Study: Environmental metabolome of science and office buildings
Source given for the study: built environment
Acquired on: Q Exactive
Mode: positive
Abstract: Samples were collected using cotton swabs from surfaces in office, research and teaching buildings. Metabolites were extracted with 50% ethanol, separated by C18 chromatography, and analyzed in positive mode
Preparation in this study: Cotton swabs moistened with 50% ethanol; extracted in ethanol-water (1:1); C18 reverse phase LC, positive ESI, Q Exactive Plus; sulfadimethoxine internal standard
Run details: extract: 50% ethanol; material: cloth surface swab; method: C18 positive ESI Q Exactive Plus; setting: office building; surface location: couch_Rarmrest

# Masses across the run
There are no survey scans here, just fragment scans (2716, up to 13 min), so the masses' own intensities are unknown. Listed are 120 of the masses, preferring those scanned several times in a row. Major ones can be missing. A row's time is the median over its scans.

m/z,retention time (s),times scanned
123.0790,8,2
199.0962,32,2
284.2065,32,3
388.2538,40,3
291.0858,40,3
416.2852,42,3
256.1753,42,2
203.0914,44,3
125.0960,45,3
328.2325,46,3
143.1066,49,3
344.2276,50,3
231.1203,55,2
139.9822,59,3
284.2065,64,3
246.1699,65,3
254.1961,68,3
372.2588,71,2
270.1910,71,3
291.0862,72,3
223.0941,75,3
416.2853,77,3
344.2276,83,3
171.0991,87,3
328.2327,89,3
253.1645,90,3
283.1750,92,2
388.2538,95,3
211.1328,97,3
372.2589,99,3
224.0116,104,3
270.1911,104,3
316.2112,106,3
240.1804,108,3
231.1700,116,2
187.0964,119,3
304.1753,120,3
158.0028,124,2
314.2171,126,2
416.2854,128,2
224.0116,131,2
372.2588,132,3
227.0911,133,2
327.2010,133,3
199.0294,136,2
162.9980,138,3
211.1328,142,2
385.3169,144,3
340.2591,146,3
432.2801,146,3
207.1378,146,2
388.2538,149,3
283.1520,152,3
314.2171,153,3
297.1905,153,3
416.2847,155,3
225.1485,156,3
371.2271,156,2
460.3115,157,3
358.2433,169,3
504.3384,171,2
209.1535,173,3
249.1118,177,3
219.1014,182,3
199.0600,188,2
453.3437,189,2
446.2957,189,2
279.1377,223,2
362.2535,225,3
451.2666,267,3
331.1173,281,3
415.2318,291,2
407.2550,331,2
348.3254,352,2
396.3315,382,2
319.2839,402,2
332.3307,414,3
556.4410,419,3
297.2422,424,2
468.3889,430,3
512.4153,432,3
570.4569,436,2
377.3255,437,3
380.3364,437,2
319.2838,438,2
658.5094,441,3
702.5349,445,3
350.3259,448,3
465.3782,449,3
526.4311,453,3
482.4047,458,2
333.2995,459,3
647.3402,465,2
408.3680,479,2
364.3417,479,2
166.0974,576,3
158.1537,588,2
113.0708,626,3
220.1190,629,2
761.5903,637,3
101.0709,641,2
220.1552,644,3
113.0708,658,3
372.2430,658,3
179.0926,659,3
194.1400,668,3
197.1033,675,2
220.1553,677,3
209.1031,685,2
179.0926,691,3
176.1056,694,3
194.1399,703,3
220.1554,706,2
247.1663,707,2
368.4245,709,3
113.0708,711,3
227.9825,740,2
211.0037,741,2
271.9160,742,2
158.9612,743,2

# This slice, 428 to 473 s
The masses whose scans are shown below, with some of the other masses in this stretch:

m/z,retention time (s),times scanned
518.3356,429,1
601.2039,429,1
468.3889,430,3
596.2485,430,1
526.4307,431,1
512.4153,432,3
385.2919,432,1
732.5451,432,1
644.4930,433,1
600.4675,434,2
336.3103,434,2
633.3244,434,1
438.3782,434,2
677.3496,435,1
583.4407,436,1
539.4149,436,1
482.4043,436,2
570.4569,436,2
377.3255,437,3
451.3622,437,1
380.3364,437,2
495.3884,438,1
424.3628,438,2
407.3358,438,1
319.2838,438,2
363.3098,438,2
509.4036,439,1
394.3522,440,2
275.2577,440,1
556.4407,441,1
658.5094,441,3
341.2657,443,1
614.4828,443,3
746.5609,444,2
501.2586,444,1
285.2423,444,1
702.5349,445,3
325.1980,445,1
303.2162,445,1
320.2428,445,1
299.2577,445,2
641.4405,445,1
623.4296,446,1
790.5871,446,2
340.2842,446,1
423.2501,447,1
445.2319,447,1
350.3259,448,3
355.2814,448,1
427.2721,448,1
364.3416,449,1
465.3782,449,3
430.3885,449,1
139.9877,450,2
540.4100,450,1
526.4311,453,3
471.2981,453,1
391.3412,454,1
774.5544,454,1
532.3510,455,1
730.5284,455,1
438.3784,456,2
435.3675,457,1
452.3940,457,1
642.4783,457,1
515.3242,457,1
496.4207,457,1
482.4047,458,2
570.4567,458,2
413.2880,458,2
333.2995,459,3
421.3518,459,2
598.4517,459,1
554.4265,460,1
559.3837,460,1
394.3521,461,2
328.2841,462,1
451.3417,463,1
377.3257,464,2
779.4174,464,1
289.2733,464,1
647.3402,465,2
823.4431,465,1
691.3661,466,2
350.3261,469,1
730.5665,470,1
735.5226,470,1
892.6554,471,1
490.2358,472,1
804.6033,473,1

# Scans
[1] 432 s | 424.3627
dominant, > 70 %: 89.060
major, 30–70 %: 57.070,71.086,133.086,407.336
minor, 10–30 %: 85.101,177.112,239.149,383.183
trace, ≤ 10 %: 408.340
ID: Tentatively Laureth-5, CCCCCCCCCCCCOCCOCCOCCOCCOCCO or a related isomer (C22H46O6, [M+NH4]+). Estimated probability 0.69. Likely class: Organooxygen compounds.
Fragment ions:
m/z 57.070 C4H9+
m/z 71.086 C5H11+
m/z 85.101 C6H13+
m/z 239.149 C10H23O6+
m/z 407.336 C22H47O6+ loss of NH3

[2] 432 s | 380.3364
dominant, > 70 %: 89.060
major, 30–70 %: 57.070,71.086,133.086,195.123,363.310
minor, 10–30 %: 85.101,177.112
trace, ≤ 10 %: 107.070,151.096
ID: Likely 3,6,9,12-Tetraoxatetracosan-1-ol, CCCCCCCCCCCCOCCOCCOCCOCCO or a close isomer (C20H42O5, [M+NH4]+). Estimated probability 0.80. Likely class: Organooxygen compounds.
Fragment ions:
m/z 57.070 C4H9+
m/z 71.086 C5H11+
m/z 85.101 C6H13+
m/z 107.070 C4H11O3+
m/z 151.096 C6H15O4+
m/z 195.123 C8H19O5+
m/z 363.310 C20H43O5+ loss of NH3

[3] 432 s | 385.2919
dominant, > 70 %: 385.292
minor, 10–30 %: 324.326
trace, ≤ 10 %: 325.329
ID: Ion formula C20H42NaO5+; adduct and structure open. This ion alone may not settle the call.

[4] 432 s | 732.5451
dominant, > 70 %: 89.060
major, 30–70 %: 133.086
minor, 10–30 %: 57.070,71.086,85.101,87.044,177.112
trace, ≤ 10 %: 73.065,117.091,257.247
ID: Ion C36H78NO13+, likely [M+NH4]+ of C36H74O13; structure open. Estimated probability 0.90. Likely class: Organooxygen compounds.
Possible structures for C36H74O13 [M+NH4]+ (probability):
CCCCCCCCCCCCOCCOCCOCCOCCOCCOCCOCCOCCOCCOCCOCCOCCO, p=46%
none of these, p=54%
Fragment ions:
m/z 57.070 C4H9+
m/z 71.086 C5H11+
m/z 73.065 C4H9O+
m/z 85.101 C6H13+
m/z 87.044 C4H7O2+
m/z 89.060 C4H9O2+
m/z 117.091 C6H13O2+
m/z 133.086 C6H13O3+
m/z 177.112 C8H17O4+
m/z 257.247 C16H33O2+

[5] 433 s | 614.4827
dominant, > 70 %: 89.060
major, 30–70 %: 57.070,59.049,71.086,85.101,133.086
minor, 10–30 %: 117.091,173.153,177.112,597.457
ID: Ion formula C31H68NO10+; adduct and structure open. Estimated probability 0.99. Likely class: Organooxygen compounds.
Fragment ions:
m/z 57.070 C4H9+
m/z 59.049 C3H7O+
m/z 71.086 C5H11+
m/z 85.101 C6H13+
m/z 89.060 C4H9O2+
m/z 117.091 C6H13O2+
m/z 133.086 C6H13O3+
m/z 173.153 C10H21O2+
m/z 177.112 C8H17O4+
m/z 597.457 C31H65O10+ loss of NH3

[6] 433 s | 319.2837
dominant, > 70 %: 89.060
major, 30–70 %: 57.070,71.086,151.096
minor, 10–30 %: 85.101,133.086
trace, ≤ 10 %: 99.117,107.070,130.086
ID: [M+H]+ of Triethylene Glycol Monododecyl Ether (C18H38O4); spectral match. CCCCCCCCCCCCOCCOCCOCCO Chain isomers are possible.
Fragment ions:
m/z 57.070 C4H9+
m/z 71.086 C5H11+
m/z 85.101 C6H13+
m/z 99.117 C7H15+
m/z 107.070 C4H11O3+
m/z 151.096 C6H15O4+

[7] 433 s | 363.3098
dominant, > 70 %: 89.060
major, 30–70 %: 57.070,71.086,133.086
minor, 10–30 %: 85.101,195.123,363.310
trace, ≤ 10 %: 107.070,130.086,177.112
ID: Appears at about the same time as scan 2, and together they fit one molecule, C20H42O5, as [M+NH4]+ there and [M+H]+ here. 3,6,9,12-Tetraoxatetracosan-1-ol, C20H42O5, [M+H]+, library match (level 2). SMILES CCCCCCCCCCCCOCCOCCOCCOCCO Chain isomers are possible.
Fragment ions:
m/z 57.070 C4H9+
m/z 71.086 C5H11+
m/z 85.101 C6H13+
m/z 107.070 C4H11O3+
m/z 195.123 C8H19O5+
m/z 363.310 C20H43O5+ precursor

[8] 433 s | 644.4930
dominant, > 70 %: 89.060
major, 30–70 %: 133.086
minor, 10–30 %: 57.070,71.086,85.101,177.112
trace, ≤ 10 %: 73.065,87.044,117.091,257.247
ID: Tentatively CCCCCCCCCCCCOCCOCCOCCOCCOCCOCCOCCOCCOCCOCCO or a related isomer (C32H66O11, [M+NH4]+). Estimated probability 0.54. Likely class: Organooxygen compounds.
Fragment ions:
m/z 57.070 C4H9+
m/z 71.086 C5H11+
m/z 73.065 C4H9O+
m/z 85.101 C6H13+
m/z 87.044 C4H7O2+
m/z 89.060 C4H9O2+
m/z 117.091 C6H13O2+
m/z 133.086 C6H13O3+
m/z 177.112 C8H17O4+
m/z 257.247 C16H33O2+

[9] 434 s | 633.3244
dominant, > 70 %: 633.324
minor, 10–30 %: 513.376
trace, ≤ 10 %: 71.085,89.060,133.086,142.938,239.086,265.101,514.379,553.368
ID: Precursor loses SO3 to 553.368. By mass alone: 133.086 C6H13O3+, 89.060 C4H9O2+, 71.085 C5H11+. Possible markers: 89.060 (polyethylene glycol unit). No confident formula. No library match.

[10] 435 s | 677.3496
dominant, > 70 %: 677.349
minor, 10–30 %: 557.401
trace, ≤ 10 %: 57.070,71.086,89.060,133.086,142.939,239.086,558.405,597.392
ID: By mass alone: 133.086 C6H13O3+, 89.060 C4H9O2+, 71.086 C5H11+. Possible markers: 89.060 (polyethylene glycol unit). No confident formula. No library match.

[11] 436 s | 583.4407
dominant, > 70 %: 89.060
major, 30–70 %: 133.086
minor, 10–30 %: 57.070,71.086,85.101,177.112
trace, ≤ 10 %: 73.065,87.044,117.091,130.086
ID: Likely Polidocanol, CCCCCCCCCCCCOCCOCCOCCOCCOCCOCCOCCOCCOCCO or a close isomer (C30H62O10, [M+H]+). Estimated probability 0.86. Likely class: Organooxygen compounds.
Fragment ions:
m/z 57.070 C4H9+
m/z 71.086 C5H11+
m/z 73.065 C4H9O+
m/z 85.101 C6H13+
m/z 87.044 C4H7O2+
m/z 89.060 C4H9O2+
m/z 117.091 C6H13O2+
m/z 133.086 C6H13O3+
m/z 177.112 C8H17O4+

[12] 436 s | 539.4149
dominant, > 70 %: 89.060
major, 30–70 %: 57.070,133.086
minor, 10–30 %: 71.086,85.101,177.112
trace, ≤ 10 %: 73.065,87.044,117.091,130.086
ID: Likely Octaethylene glycol monododecyl ether, CCCCCCCCCCCCOCCOCCOCCOCCOCCOCCOCCOCCO or a close isomer (C28H58O9, [M+H]+). Estimated probability 0.71. Likely class: Organooxygen compounds.
Fragment ions:
m/z 57.070 C4H9+
m/z 71.086 C5H11+
m/z 73.065 C4H9O+
m/z 85.101 C6H13+
m/z 87.044 C4H7O2+
m/z 89.060 C4H9O2+
m/z 117.091 C6H13O2+
m/z 133.086 C6H13O3+
m/z 177.112 C8H17O4+

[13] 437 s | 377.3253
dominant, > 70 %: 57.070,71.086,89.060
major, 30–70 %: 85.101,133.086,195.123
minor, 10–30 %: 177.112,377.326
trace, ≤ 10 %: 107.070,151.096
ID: Tentatively 2-[2-[2-(2-tridecoxyethoxy)ethoxy]ethoxy]ethanol, CCCCCCCCCCCCCOCCOCCOCCOCCO or a related isomer (C21H44O5, [M+H]+). Estimated probability 0.58.
Fragment ions:
m/z 57.070 C4H9+
m/z 71.086 C5H11+
m/z 85.101 C6H13+
m/z 107.070 C4H11O3+
m/z 151.096 C6H15O4+
m/z 195.123 C8H19O5+
m/z 377.326 C21H45O5+ precursor

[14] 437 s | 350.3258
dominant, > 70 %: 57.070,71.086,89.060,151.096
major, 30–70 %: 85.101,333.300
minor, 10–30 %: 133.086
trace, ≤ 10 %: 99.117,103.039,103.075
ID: Tentatively 2-[2-(2-tridecoxyethoxy)ethoxy]ethanol, CCCCCCCCCCCCCOCCOCCOCCO or a related isomer (C19H40O4, [M+NH4]+). Estimated probability 0.58.
Fragment ions:
m/z 57.070 C4H9+
m/z 71.086 C5H11+
m/z 85.101 C6H13+
m/z 99.117 C7H15+
m/z 103.039 C4H7O3+
m/z 103.075 C5H11O2+
m/z 151.096 C6H15O4+
m/z 333.300 C19H41O4+ loss of NH3

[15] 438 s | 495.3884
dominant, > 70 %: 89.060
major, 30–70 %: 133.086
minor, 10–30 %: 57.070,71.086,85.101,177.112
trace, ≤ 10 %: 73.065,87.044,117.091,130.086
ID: Tentatively Dodecylheptaglycol, CCCCCCCCCCCCOCCOCCOCCOCCOCCOCCOCCO or a related isomer (C26H54O8, [M+H]+). Estimated probability 0.50. Likely class: Organooxygen compounds.
Fragment ions:
m/z 57.070 C4H9+
m/z 71.086 C5H11+
m/z 73.065 C4H9O+
m/z 85.101 C6H13+
m/z 87.044 C4H7O2+
m/z 89.060 C4H9O2+
m/z 117.091 C6H13O2+
m/z 133.086 C6H13O3+
m/z 177.112 C8H17O4+

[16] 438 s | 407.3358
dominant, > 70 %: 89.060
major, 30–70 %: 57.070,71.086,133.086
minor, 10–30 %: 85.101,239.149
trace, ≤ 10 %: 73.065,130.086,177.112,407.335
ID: Appears at about the same time as scan 1, and together they fit one molecule, C22H46O6, as [M+NH4]+ there and [M+H]+ here. [M+H]+ of Laureth-5 (C22H46O6); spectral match. CCCCCCCCCCCCOCCOCCOCCOCCOCCO Branching and double-bond position are not determined by this spectrum.
Fragment ions:
m/z 57.070 C4H9+
m/z 71.086 C5H11+
m/z 73.065 C4H9O+
m/z 85.101 C6H13+
m/z 239.149 C10H23O6+
m/z 407.335 C22H47O6+ precursor

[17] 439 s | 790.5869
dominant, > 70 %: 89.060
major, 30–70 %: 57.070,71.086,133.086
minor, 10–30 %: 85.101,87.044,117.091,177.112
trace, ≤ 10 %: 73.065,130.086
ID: Ion C39H84NO14+, likely [M+NH4]+ of C39H80O14; structure open. Estimated probability 0.90. Likely class: Organooxygen compounds.
Possible structures for C39H80O14 [M+NH4]+ (probability):
CCCCCCCCCCCCCOCCOCCOCCOCCOCCOCCOCCOCCOCCOCCOCCOCCOCCO, p=26%
CC(C)CCCCCCCCCCOCCOCCOCCOCCOCCOCCOCCOCCOCCOCCOCCOCCOCCO, p=5%
none of these, p=69%
Fragment ions:
m/z 57.070 C4H9+
m/z 71.086 C5H11+
m/z 73.065 C4H9O+
m/z 85.101 C6H13+
m/z 87.044 C4H7O2+
m/z 89.060 C4H9O2+
m/z 117.091 C6H13O2+
m/z 133.086 C6H13O3+
m/z 177.112 C8H17O4+

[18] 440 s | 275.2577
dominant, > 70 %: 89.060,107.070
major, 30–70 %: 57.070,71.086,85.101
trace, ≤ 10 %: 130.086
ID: Likely 2-(2-dodecoxyethoxy)ethanol, CCCCCCCCCCCCOCCOCCO or a close isomer (C16H34O3, [M+H]+). Estimated probability 0.77. Likely class: Organooxygen compounds.
Fragment ions:
m/z 57.070 C4H9+
m/z 71.086 C5H11+
m/z 85.101 C6H13+
m/z 107.070 C4H11O3+

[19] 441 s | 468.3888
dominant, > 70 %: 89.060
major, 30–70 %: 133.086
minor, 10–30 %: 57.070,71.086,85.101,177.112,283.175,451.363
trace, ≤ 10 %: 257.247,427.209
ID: Tentatively Hexaethylene glycol monododecyl ether, CCCCCCCCCCCCOCCOCCOCCOCCOCCOCCO or a related isomer (C24H50O7, [M+NH4]+). Estimated probability 0.57. Likely class: Organooxygen compounds.
Fragment ions:
m/z 57.070 C4H9+
m/z 71.086 C5H11+
m/z 85.101 C6H13+
m/z 257.247 C16H33O2+
m/z 283.175 C12H27O7+
m/z 451.363 C24H51O7+ loss of NH3

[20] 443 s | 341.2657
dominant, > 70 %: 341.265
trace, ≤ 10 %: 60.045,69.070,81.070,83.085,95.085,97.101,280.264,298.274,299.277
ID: Appears at about the same time as scan 6, and the two masses fit one molecule, C18H38O4, as [M+H]+ there and [M+Na]+ here. That would make the ion C18H38NaO4+.
Fragment ions:
m/z 69.070 C5H9+
m/z 81.070 C6H9+
m/z 83.085 C6H11+
m/z 95.085 C7H11+
m/z 97.101 C7H13+
m/z 341.265 C18H38NaO4+ precursor

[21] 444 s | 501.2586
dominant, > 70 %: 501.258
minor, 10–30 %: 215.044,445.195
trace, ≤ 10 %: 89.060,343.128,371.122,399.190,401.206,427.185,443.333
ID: Precursor loses C4H8 to 445.195. By mass alone: 89.060 C4H9O2+. Possible markers: 89.060 (polyethylene glycol unit). Formula candidates: C27H37N2O7+, score 0.37. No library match.

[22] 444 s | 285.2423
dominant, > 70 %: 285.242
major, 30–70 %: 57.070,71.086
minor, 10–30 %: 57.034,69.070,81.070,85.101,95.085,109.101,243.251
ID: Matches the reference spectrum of MG 14:0: C17H34O4, ion [M+H-H2O]+.
Fragment ions:
m/z 57.034 C3H5O+
m/z 57.070 C4H9+
m/z 69.070 C5H9+
m/z 71.086 C5H11+
m/z 81.070 C6H9+
m/z 85.101 C6H13+
m/z 95.085 C7H11+
m/z 109.101 C8H13+
m/z 285.242 C17H33O3+ precursor

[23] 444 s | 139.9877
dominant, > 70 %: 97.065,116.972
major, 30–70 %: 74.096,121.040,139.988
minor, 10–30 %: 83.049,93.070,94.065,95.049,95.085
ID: Likely inorganic or metal-containing ion. A better scan would help confirm this. Estimated probability 0.78.

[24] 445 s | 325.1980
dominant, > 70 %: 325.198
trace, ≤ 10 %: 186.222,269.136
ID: Ion formula probably C16H30NaO5+. Estimated probability 0.78.
Fragment ions:
m/z 269.136 C12H22NaO5+ loss of C4H8
m/z 325.198 C16H30NaO5+ precursor

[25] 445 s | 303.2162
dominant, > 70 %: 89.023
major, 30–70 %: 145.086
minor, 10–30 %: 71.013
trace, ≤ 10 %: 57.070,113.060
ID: Tentatively dibutyl 2-butoxybutanedioate, CCCCOC(=O)CC(OCCCC)C(=O)OCCCC (C16H30O5, [M+H]+). Estimated probability 0.60.
Possible structures for C16H30O5 [M+H]+ (probability):
dibutyl 2-butoxybutanedioate, CCCCOC(=O)CC(OCCCC)C(=O)OCCCC, p=60%
bis(2-methylpropyl) 2-(2-methylpropoxy)butanedioate, CC(C)COC(=O)CC(OCC(C)C)C(=O)OCC(C)C, p=9%
none of these, p=31%
Fragment ions:
m/z 57.070 C4H9+
m/z 71.013 C3H3O2+
m/z 89.023 C3H5O3+
m/z 145.086 C7H13O3+

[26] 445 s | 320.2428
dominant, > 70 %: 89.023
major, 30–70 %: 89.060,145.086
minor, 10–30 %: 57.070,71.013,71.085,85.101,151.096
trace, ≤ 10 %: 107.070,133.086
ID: Elutes with scan 25, and the two masses fit one molecule, C16H30O5, as [M+H]+ there and [M+NH4]+ here. Tentatively dibutyl 2-butoxybutanedioate, CCCCOC(=O)CC(OCCCC)C(=O)OCCCC (C16H30O5, [M+NH4]+). Estimated probability 0.51.
Possible structures for C16H30O5 [M+NH4]+ (probability):
dibutyl 2-butoxybutanedioate, CCCCOC(=O)CC(OCCCC)C(=O)OCCCC, p=51%
bis(2-methylpropyl) 2-(2-methylpropoxy)butanedioate, CC(C)COC(=O)CC(OCC(C)C)C(=O)OCC(C)C, p=15%
bis(2-methylpropyl) 2-butoxybutanedioate, CCCCOC(CC(=O)OCC(C)C)C(=O)OCC(C)C, p=4%
none of these, p=30%
Fragment ions:
m/z 57.070 C4H9+
m/z 71.013 C3H3O2+
m/z 71.085 C5H11+
m/z 85.101 C6H13+
m/z 89.023 C3H5O3+
m/z 89.060 C4H9O2+
m/z 107.070 C4H11O3+
m/z 133.086 C6H13O3+
m/z 145.086 C7H13O3+
m/z 151.096 C6H15O4+

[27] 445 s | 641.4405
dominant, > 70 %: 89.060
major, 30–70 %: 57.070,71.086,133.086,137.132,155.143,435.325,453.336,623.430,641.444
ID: Ion formula probably C39H61O7+. A better scan would help confirm this. Estimated probability 0.85.
Fragment ions:
m/z 57.070 C4H9+
m/z 71.086 C5H11+
m/z 137.132 C10H17+
m/z 155.143 C10H19O+
m/z 435.325 C30H43O2+
m/z 453.336 C30H45O3+
m/z 623.430 C39H59O6+ loss of H2O
m/z 641.444 C39H61O7+ precursor

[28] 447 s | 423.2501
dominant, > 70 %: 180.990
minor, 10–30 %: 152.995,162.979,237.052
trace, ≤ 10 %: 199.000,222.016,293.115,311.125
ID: Likely dibutyl 2-dibutoxyphosphorylbutanedioate, CCCCOC(=O)CC(C(=O)OCCCC)P(=O)(OCCCC)OCCCC (C20H39O7P, [M+H]+). Estimated probability 0.75.
Possible structures for C20H39O7P [M+H]+ (probability):
dibutyl 2-dibutoxyphosphorylbutanedioate, CCCCOC(=O)CC(C(=O)OCCCC)P(=O)(OCCCC)OCCCC, p=75%
none of these, p=25%
Fragment ions:
m/z 152.995 C3H6O5P+
m/z 162.979 C4H4O5P+
m/z 180.990 C4H6O6P+
m/z 199.000 C4H8O7P+
m/z 237.052 C8H14O6P+
m/z 293.115 C12H22O6P+
m/z 311.125 C12H24O7P+

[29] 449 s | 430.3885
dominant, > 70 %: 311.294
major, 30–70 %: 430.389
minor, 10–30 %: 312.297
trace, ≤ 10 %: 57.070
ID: Ion formula C25H52NO4+; adduct and structure open. Estimated probability 0.93. Likely class: Fatty Acyls.
Fragment ions:
m/z 311.294 C20H39O2+
m/z 430.389 C25H52NO4+ precursor

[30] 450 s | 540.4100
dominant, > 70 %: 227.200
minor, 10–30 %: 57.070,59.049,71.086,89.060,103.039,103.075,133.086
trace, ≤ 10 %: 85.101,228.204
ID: Ion C27H58NO9+, likely [M+NH4]+ of C27H54O9; structure open. Estimated probability 0.98.
Fragment ions:
m/z 57.070 C4H9+
m/z 59.049 C3H7O+
m/z 71.086 C5H11+
m/z 85.101 C6H13+
m/z 89.060 C4H9O2+
m/z 103.039 C4H7O3+
m/z 103.075 C5H11O2+
m/z 133.086 C6H13O3+
m/z 227.200 C14H27O2+

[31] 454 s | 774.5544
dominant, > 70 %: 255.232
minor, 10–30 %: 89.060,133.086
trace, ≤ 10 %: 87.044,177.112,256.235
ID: Likely CCCCCCCCCCCCCC(=O)OCCOCCOCCOCCOCCOCCOCCOCCOCCOCCOCCOCCO or a close isomer (C38H76O14, [M+NH4]+). Estimated probability 0.71.
Fragment ions:
m/z 89.060 C4H9O2+
m/z 133.086 C6H13O3+
m/z 177.112 C8H17O4+
m/z 255.232 C16H31O2+

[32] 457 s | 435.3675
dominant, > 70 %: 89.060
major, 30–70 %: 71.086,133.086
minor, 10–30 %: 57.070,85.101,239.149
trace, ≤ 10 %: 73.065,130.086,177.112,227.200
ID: Ion formula C24H51O6+; adduct and structure open. Estimated probability 1.00. Likely class: Organooxygen compounds.
Fragment ions:
m/z 57.070 C4H9+
m/z 71.086 C5H11+
m/z 73.065 C4H9O+
m/z 85.101 C6H13+
m/z 227.200 C14H27O2+
m/z 239.149 C10H23O6+

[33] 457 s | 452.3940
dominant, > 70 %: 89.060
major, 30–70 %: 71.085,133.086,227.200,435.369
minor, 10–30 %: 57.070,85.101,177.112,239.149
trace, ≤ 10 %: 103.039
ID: Tentatively CCCCCCCCCCCCCCOCCOCCOCCOCCOCCO or a related isomer (C24H50O6, [M+NH4]+). Estimated probability 0.53.
Fragment ions:
m/z 57.070 C4H9+
m/z 71.085 C5H11+
m/z 85.101 C6H13+
m/z 103.039 C4H7O3+
m/z 227.200 C14H27O2+
m/z 239.149 C10H23O6+
m/z 435.369 C24H51O6+ loss of NH3

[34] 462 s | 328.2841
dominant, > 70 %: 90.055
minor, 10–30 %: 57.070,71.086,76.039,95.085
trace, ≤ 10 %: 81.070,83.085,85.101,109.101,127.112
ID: Ion C19H38NO3+, likely [M+H]+ of C19H37NO3; structure open. Estimated probability 0.98. Likely class: Carboxylic acids and derivatives.
Fragment ions:
m/z 57.070 C4H9+
m/z 71.086 C5H11+
m/z 76.039 C2H6NO2+
m/z 81.070 C6H9+
m/z 83.085 C6H11+
m/z 85.101 C6H13+
m/z 90.055 C3H8NO2+
m/z 95.085 C7H11+
m/z 109.101 C8H13+
m/z 127.112 C8H15O+

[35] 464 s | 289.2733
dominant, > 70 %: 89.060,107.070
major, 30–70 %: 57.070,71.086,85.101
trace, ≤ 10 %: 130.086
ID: Ion C17H37O3+, likely [M+H]+ of C17H36O3; structure open. Estimated probability 0.99.
Possible structures for C17H36O3 [M+H]+ (probability):
2-(2-tridecoxyethoxy)ethanol, CCCCCCCCCCCCCOCCOCCO, p=27%
none of these, p=73%
Fragment ions:
m/z 57.070 C4H9+
m/z 71.086 C5H11+
m/z 85.101 C6H13+
m/z 107.070 C4H11O3+

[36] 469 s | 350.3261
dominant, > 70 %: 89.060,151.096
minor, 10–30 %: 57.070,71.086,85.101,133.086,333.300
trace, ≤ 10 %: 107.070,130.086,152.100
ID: Tentatively 2-[2-(2-tridecoxyethoxy)ethoxy]ethanol, CCCCCCCCCCCCCOCCOCCOCCO or a related isomer (C19H40O4, [M+NH4]+). Estimated probability 0.59. Likely class: Organooxygen compounds.
Fragment ions:
m/z 57.070 C4H9+
m/z 71.086 C5H11+
m/z 85.101 C6H13+
m/z 107.070 C4H11O3+
m/z 151.096 C6H15O4+
m/z 333.300 C19H41O4+ loss of NH3

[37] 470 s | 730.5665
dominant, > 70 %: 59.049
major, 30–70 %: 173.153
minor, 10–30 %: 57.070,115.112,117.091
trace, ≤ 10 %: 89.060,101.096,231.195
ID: Ion C37H80NO12+, likely [M+NH4]+ of C37H76O12; structure open. Estimated probability 0.80.
Possible structures for C37H76O12 [M+NH4]+ (probability):
CCCCOCC(C)OCC(C)OCC(C)OCC(C)OCC(C)OCC(C)OCC(C)OCC(C)OCC(C)OCC(C)OCC(C)O, p=20%
CCCCOC(C)COC(C)COC(C)COC(C)COC(C)COC(C)COC(C)COC(C)COC(C)COC(C)COC(C)CO, p=11%
none of these, p=69%
Fragment ions:
m/z 57.070 C4H9+
m/z 59.049 C3H7O+
m/z 89.060 C4H9O2+
m/z 115.112 C7H15O+
m/z 117.091 C6H13O2+
m/z 173.153 C10H21O2+

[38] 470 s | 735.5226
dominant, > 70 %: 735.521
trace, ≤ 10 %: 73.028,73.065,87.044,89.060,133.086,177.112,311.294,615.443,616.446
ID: Comes out with scan 37, and the two masses fit one molecule, C37H76O12, as [M+NH4]+ there and [M+Na]+ here. So this ion is probably C37H76NaO12+.
Possible structures for C37H76O12 [M+Na]+ (probability):
CCCCCCCCCCCCCCCOCCOCCOCCOCCOCCOCCOCCOCCOCCOCCOCCO, p=26%
none of these, p=74%
Fragment ions:
m/z 73.028 C3H5O2+
m/z 73.065 C4H9O+
m/z 87.044 C4H7O2+
m/z 89.060 C4H9O2+
m/z 133.086 C6H13O3+
m/z 177.112 C8H17O4+
m/z 311.294 C20H39O2+
m/z 615.443 C32H64NaO9+
m/z 735.521 C37H76NaO12+ precursor

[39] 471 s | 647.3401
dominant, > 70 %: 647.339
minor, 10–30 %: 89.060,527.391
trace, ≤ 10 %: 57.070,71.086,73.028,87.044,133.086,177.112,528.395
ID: By mass alone: 133.086 C6H13O3+, 89.060 C4H9O2+, 87.044 C4H7O2+, 73.028 C3H5O2+, 71.086 C5H11+, 57.070 C4H9+. Possible markers: 133.086 (polyethylene glycol unit), 89.060 (polyethylene glycol unit). No confident formula. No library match.

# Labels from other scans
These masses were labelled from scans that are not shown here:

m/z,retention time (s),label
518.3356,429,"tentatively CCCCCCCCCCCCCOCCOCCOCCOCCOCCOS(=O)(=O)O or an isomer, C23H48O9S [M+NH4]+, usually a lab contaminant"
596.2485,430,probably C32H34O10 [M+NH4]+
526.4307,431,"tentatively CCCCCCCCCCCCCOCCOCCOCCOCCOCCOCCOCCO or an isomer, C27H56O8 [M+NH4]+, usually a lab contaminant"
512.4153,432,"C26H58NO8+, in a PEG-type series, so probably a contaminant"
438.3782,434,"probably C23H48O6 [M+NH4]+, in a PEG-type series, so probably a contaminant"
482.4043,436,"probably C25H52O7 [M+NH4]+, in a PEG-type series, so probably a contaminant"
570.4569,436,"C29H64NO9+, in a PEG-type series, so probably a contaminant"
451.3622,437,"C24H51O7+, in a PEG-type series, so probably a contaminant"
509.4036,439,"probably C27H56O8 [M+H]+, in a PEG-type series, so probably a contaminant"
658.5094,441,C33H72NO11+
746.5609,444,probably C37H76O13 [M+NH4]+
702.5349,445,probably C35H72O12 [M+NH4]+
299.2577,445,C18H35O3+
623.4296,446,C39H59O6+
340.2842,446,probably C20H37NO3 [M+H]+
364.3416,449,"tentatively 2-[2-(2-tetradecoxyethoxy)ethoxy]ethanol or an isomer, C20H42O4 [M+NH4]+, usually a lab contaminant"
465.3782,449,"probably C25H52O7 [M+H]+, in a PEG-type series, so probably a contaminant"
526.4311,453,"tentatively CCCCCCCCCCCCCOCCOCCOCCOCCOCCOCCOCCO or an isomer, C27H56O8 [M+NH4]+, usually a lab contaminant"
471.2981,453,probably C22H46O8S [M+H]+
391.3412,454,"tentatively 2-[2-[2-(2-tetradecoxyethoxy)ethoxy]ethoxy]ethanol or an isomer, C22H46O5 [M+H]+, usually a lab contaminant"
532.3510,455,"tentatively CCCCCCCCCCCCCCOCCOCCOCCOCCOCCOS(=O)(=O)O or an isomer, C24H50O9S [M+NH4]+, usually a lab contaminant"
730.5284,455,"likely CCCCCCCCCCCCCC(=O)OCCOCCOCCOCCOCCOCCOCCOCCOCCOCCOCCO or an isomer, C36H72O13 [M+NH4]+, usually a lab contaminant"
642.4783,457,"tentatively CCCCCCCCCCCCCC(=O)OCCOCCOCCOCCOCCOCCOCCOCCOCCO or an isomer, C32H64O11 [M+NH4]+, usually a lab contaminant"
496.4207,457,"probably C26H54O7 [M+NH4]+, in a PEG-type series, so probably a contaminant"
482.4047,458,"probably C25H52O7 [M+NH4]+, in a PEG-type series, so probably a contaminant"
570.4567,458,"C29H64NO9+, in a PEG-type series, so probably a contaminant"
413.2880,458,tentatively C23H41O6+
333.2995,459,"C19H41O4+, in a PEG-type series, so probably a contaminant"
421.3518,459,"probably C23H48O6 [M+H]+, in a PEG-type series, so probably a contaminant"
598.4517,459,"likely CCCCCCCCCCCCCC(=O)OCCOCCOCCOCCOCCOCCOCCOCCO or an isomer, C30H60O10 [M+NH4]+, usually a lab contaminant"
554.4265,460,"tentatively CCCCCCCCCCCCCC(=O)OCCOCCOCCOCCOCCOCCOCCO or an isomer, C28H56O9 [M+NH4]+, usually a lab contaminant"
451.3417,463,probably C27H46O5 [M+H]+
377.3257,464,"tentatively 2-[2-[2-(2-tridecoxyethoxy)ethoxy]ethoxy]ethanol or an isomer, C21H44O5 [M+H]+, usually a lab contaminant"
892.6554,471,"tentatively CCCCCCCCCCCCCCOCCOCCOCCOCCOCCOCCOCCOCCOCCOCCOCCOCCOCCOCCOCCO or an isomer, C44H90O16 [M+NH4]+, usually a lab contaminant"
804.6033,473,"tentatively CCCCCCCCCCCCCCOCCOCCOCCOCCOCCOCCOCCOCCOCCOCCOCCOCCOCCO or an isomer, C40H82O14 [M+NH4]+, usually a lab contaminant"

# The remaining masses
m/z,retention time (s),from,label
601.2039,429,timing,probably [M+Na]+ of the molecule that gives 596.2485 (C32H34O10)
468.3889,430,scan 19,"tentatively Hexaethylene glycol monododecyl ether or an isomer, C24H50O7 [M+NH4]+, usually a lab contaminant"
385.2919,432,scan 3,probably C20H42NaO5+
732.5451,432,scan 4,"probably C36H74O13 [M+NH4]+, in a PEG-type series, so probably a contaminant"
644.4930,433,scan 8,"tentatively CCCCCCCCCCCCOCCOCCOCCOCCOCCOCCOCCOCCOCCOCCO or an isomer, C32H66O11 [M+NH4]+, usually a lab contaminant"
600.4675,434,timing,"probably [M+NH4]+ of the molecule that gives 583.4407 (likely Polidocanol or an isomer), usually a lab contaminant"
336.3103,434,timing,"probably [M+NH4]+ of the molecule that gives 319.2838 (putatively Triethylene Glycol Monododecyl Ether or an isomer), usually a lab contaminant"
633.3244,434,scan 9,unknown
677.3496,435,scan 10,unknown
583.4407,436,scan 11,"likely Polidocanol or an isomer, C30H62O10 [M+H]+, usually a lab contaminant"
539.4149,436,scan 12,"likely Octaethylene glycol monododecyl ether or an isomer, C28H58O9 [M+H]+, usually a lab contaminant"
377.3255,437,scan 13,"tentatively 2-[2-[2-(2-tridecoxyethoxy)ethoxy]ethoxy]ethanol or an isomer, C21H44O5 [M+H]+, usually a lab contaminant"
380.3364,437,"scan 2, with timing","probably [M+NH4]+ of the molecule that gives 363.3098 (putatively 3,6,9,12-Tetraoxatetracosan-1-ol or an isomer), usually a lab contaminant"
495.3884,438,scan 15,"tentatively Dodecylheptaglycol or an isomer, C26H54O8 [M+H]+, usually a lab contaminant"
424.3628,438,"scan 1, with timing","probably [M+NH4]+ of the molecule that gives 407.3358 (putatively Laureth-5 or an isomer), usually a lab contaminant"
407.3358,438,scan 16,"putatively Laureth-5 or an isomer, C22H46O6 [M+H]+, usually a lab contaminant"
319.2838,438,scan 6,"putatively Triethylene Glycol Monododecyl Ether or an isomer, C18H38O4 [M+H]+, usually a lab contaminant"
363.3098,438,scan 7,"putatively 3,6,9,12-Tetraoxatetracosan-1-ol or an isomer, C20H42O5 [M+H]+, usually a lab contaminant"
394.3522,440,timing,"probably [M+NH4]+ of the molecule that gives 377.3255 (C21H44O5), usually a lab contaminant"
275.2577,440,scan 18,"likely 2-(2-dodecoxyethoxy)ethanol or an isomer, C16H34O3 [M+H]+, usually a lab contaminant"
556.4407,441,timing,"probably [M+NH4]+ of the molecule that gives 539.4149 (likely Octaethylene glycol monododecyl ether or an isomer), usually a lab contaminant"
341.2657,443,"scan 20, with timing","probably [M+Na]+ of the molecule that gives 319.2838 (putatively Triethylene Glycol Monododecyl Ether or an isomer), usually a lab contaminant"
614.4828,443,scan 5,C31H68NO10+
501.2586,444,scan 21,unknown
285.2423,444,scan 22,"putatively MG 14:0, C17H34O4 [M+H-H2O]+"
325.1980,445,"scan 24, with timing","probably [M+Na]+ of the molecule that gives 303.2162 (tentatively dibutyl 2-butoxybutanedioate), usually a lab contaminant"
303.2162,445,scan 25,"tentatively dibutyl 2-butoxybutanedioate, C16H30O5 [M+H]+, usually a lab contaminant"
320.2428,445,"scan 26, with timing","probably [M+NH4]+ of the molecule that gives 303.2162 (tentatively dibutyl 2-butoxybutanedioate), usually a lab contaminant"
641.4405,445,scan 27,tentatively C39H61O7+
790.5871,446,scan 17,probably C39H80O14 [M+NH4]+
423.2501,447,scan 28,"likely dibutyl 2-dibutoxyphosphorylbutanedioate, C20H39O7P [M+H]+, usually a lab contaminant"
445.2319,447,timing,"probably [M+Na]+ of the molecule that gives 423.2501 (likely dibutyl 2-dibutoxyphosphorylbutanedioate), usually a lab contaminant"
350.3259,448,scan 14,"tentatively 2-[2-(2-tridecoxyethoxy)ethoxy]ethanol or an isomer, C19H40O4 [M+NH4]+, usually a lab contaminant"
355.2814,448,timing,"probably [M+Na]+ of the molecule that gives 350.3259 (tentatively 2-[2-(2-tridecoxyethoxy)ethoxy]ethanol or an isomer), usually a lab contaminant"
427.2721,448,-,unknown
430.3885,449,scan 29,C25H52NO4+
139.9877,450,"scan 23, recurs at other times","probably an inorganic or metal-containing ion (perhaps background, or a peak's tail)"
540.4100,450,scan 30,probably C27H54O9 [M+NH4]+
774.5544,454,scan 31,"likely CCCCCCCCCCCCCC(=O)OCCOCCOCCOCCOCCOCCOCCOCCOCCOCCOCCOCCO or an isomer, C38H76O14 [M+NH4]+, usually a lab contaminant"
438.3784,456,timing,"probably [M+NH4]+ of the molecule that gives 421.3518 (C23H48O6), in a PEG-type series, so probably a contaminant"
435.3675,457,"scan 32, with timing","probably [M+H]+ of the molecule that gives 452.3940 (tentatively CCCCCCCCCCCCCCOCCOCCOCCOCCOCCO or an isomer), usually a lab contaminant"
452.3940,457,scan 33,"tentatively CCCCCCCCCCCCCCOCCOCCOCCOCCOCCO or an isomer, C24H50O6 [M+NH4]+, usually a lab contaminant"
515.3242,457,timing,"probably [M+H]+ of the molecule that gives 532.3510 (tentatively CCCCCCCCCCCCCCOCCOCCOCCOCCOCCOS(=O)(=O)O or an isomer), usually a lab contaminant"
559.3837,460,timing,"probably [M+Na]+ of the molecule that gives 554.4265 (tentatively CCCCCCCCCCCCCC(=O)OCCOCCOCCOCCOCCOCCOCCO or an isomer), usually a lab contaminant"
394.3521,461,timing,"probably [M+NH4]+ of the molecule that gives 377.3257 (C21H44O5), usually a lab contaminant"
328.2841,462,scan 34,probably C19H37NO3 [M+H]+
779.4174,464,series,"probably an ethoxylated polymer, one of a series with steps of C2H4O"
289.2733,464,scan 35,"probably C17H36O3 [M+H]+, in a PEG-type series, so probably a contaminant"
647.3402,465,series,"probably an ethoxylated polymer, one of a series with steps of C2H4O"
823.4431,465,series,"probably an ethoxylated polymer, one of a series with steps of C2H4O"
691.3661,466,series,"probably an ethoxylated polymer, one of a series with steps of C2H4O"
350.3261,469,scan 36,"tentatively 2-[2-(2-tridecoxyethoxy)ethoxy]ethanol or an isomer, C19H40O4 [M+NH4]+, usually a lab contaminant"
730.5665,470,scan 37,"probably C37H76O12 [M+NH4]+, in a PEG-type series, so probably a contaminant"
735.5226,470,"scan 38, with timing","probably [M+Na]+ of the molecule that gives 730.5665 (C37H76O12), in a PEG-type series, so probably a contaminant"
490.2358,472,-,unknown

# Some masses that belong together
- At 430 s, 2 masses probably come from one molecule, C32H34O10: 596.2485 [M+NH4]+ and 601.2039 [M+Na]+.
- At 436 s, 2 masses probably come from one molecule, likely Polidocanol or an isomer (C30H62O10), usually a lab contaminant: 583.4407 [M+H]+ and 600.4675 [M+NH4]+.
- At 436 s, 2 masses probably come from one molecule, likely Octaethylene glycol monododecyl ether or an isomer (C28H58O9), usually a lab contaminant: 539.4149 [M+H]+ and 556.4407 [M+NH4]+.
- At 437 s, 2 masses probably come from one molecule, tentatively 2-[2-[2-(2-tridecoxyethoxy)ethoxy]ethoxy]ethanol or an isomer (C21H44O5), usually a lab contaminant: 377.3255 [M+H]+ and 394.3522 [M+NH4]+.
- At 438 s, 2 masses probably come from one molecule, putatively Laureth-5 or an isomer (C22H46O6), usually a lab contaminant: 407.3358 [M+H]+ and 424.3628 [M+NH4]+.
- At 438 s, 3 masses probably come from one molecule, putatively Triethylene Glycol Monododecyl Ether or an isomer (C18H38O4), usually a lab contaminant: 319.2838 [M+H]+, 341.2657 [M+Na]+ and 336.3103 [M+NH4]+.
- At 438 s, 2 masses probably come from one molecule, putatively 3,6,9,12-Tetraoxatetracosan-1-ol or an isomer (C20H42O5), usually a lab contaminant: 363.3098 [M+H]+ and 380.3364 [M+NH4]+.
- At 445 s, 3 masses probably come from one molecule, tentatively dibutyl 2-butoxybutanedioate (C16H30O5), usually a lab contaminant: 303.2162 [M+H]+, 325.1980 [M+Na]+ and 320.2428 [M+NH4]+.
- At 447 s, 2 masses probably come from one molecule, likely dibutyl 2-dibutoxyphosphorylbutanedioate (C20H39O7P), usually a lab contaminant: 423.2501 [M+H]+ and 445.2319 [M+Na]+.
- At 448 s, 2 masses probably come from one molecule, tentatively 2-[2-(2-tridecoxyethoxy)ethoxy]ethanol or an isomer (C19H40O4), usually a lab contaminant: 350.3259 [M+NH4]+ and 355.2814 [M+Na]+.
- At 455 s, 2 masses probably come from one molecule, tentatively CCCCCCCCCCCCCCOCCOCCOCCOCCOCCOS(=O)(=O)O or an isomer (C24H50O9S), usually a lab contaminant: 532.3510 [M+NH4]+ and 515.3242 [M+H]+.
- At 457 s, 2 masses probably come from one molecule, tentatively CCCCCCCCCCCCCCOCCOCCOCCOCCOCCO or an isomer (C24H50O6), usually a lab contaminant: 452.3940 [M+NH4]+ and 435.3675 [M+H]+.
- At 459 s, 2 masses probably come from one molecule, C23H48O6, in a PEG-type series, so probably a contaminant: 421.3518 [M+H]+ and 438.3784 [M+NH4]+.
- At 460 s, 2 masses probably come from one molecule, tentatively CCCCCCCCCCCCCC(=O)OCCOCCOCCOCCOCCOCCOCCO or an isomer (C28H56O9), usually a lab contaminant: 554.4265 [M+NH4]+ and 559.3837 [M+Na]+.
- At 464 s, 2 masses probably come from one molecule, tentatively 2-[2-[2-(2-tridecoxyethoxy)ethoxy]ethoxy]ethanol or an isomer (C21H44O5), usually a lab contaminant: 377.3257 [M+H]+ and 394.3521 [M+NH4]+.
- At 470 s, 2 masses probably come from one molecule, C37H76O12, in a PEG-type series, so probably a contaminant: 730.5665 [M+NH4]+ and 735.5226 [M+Na]+.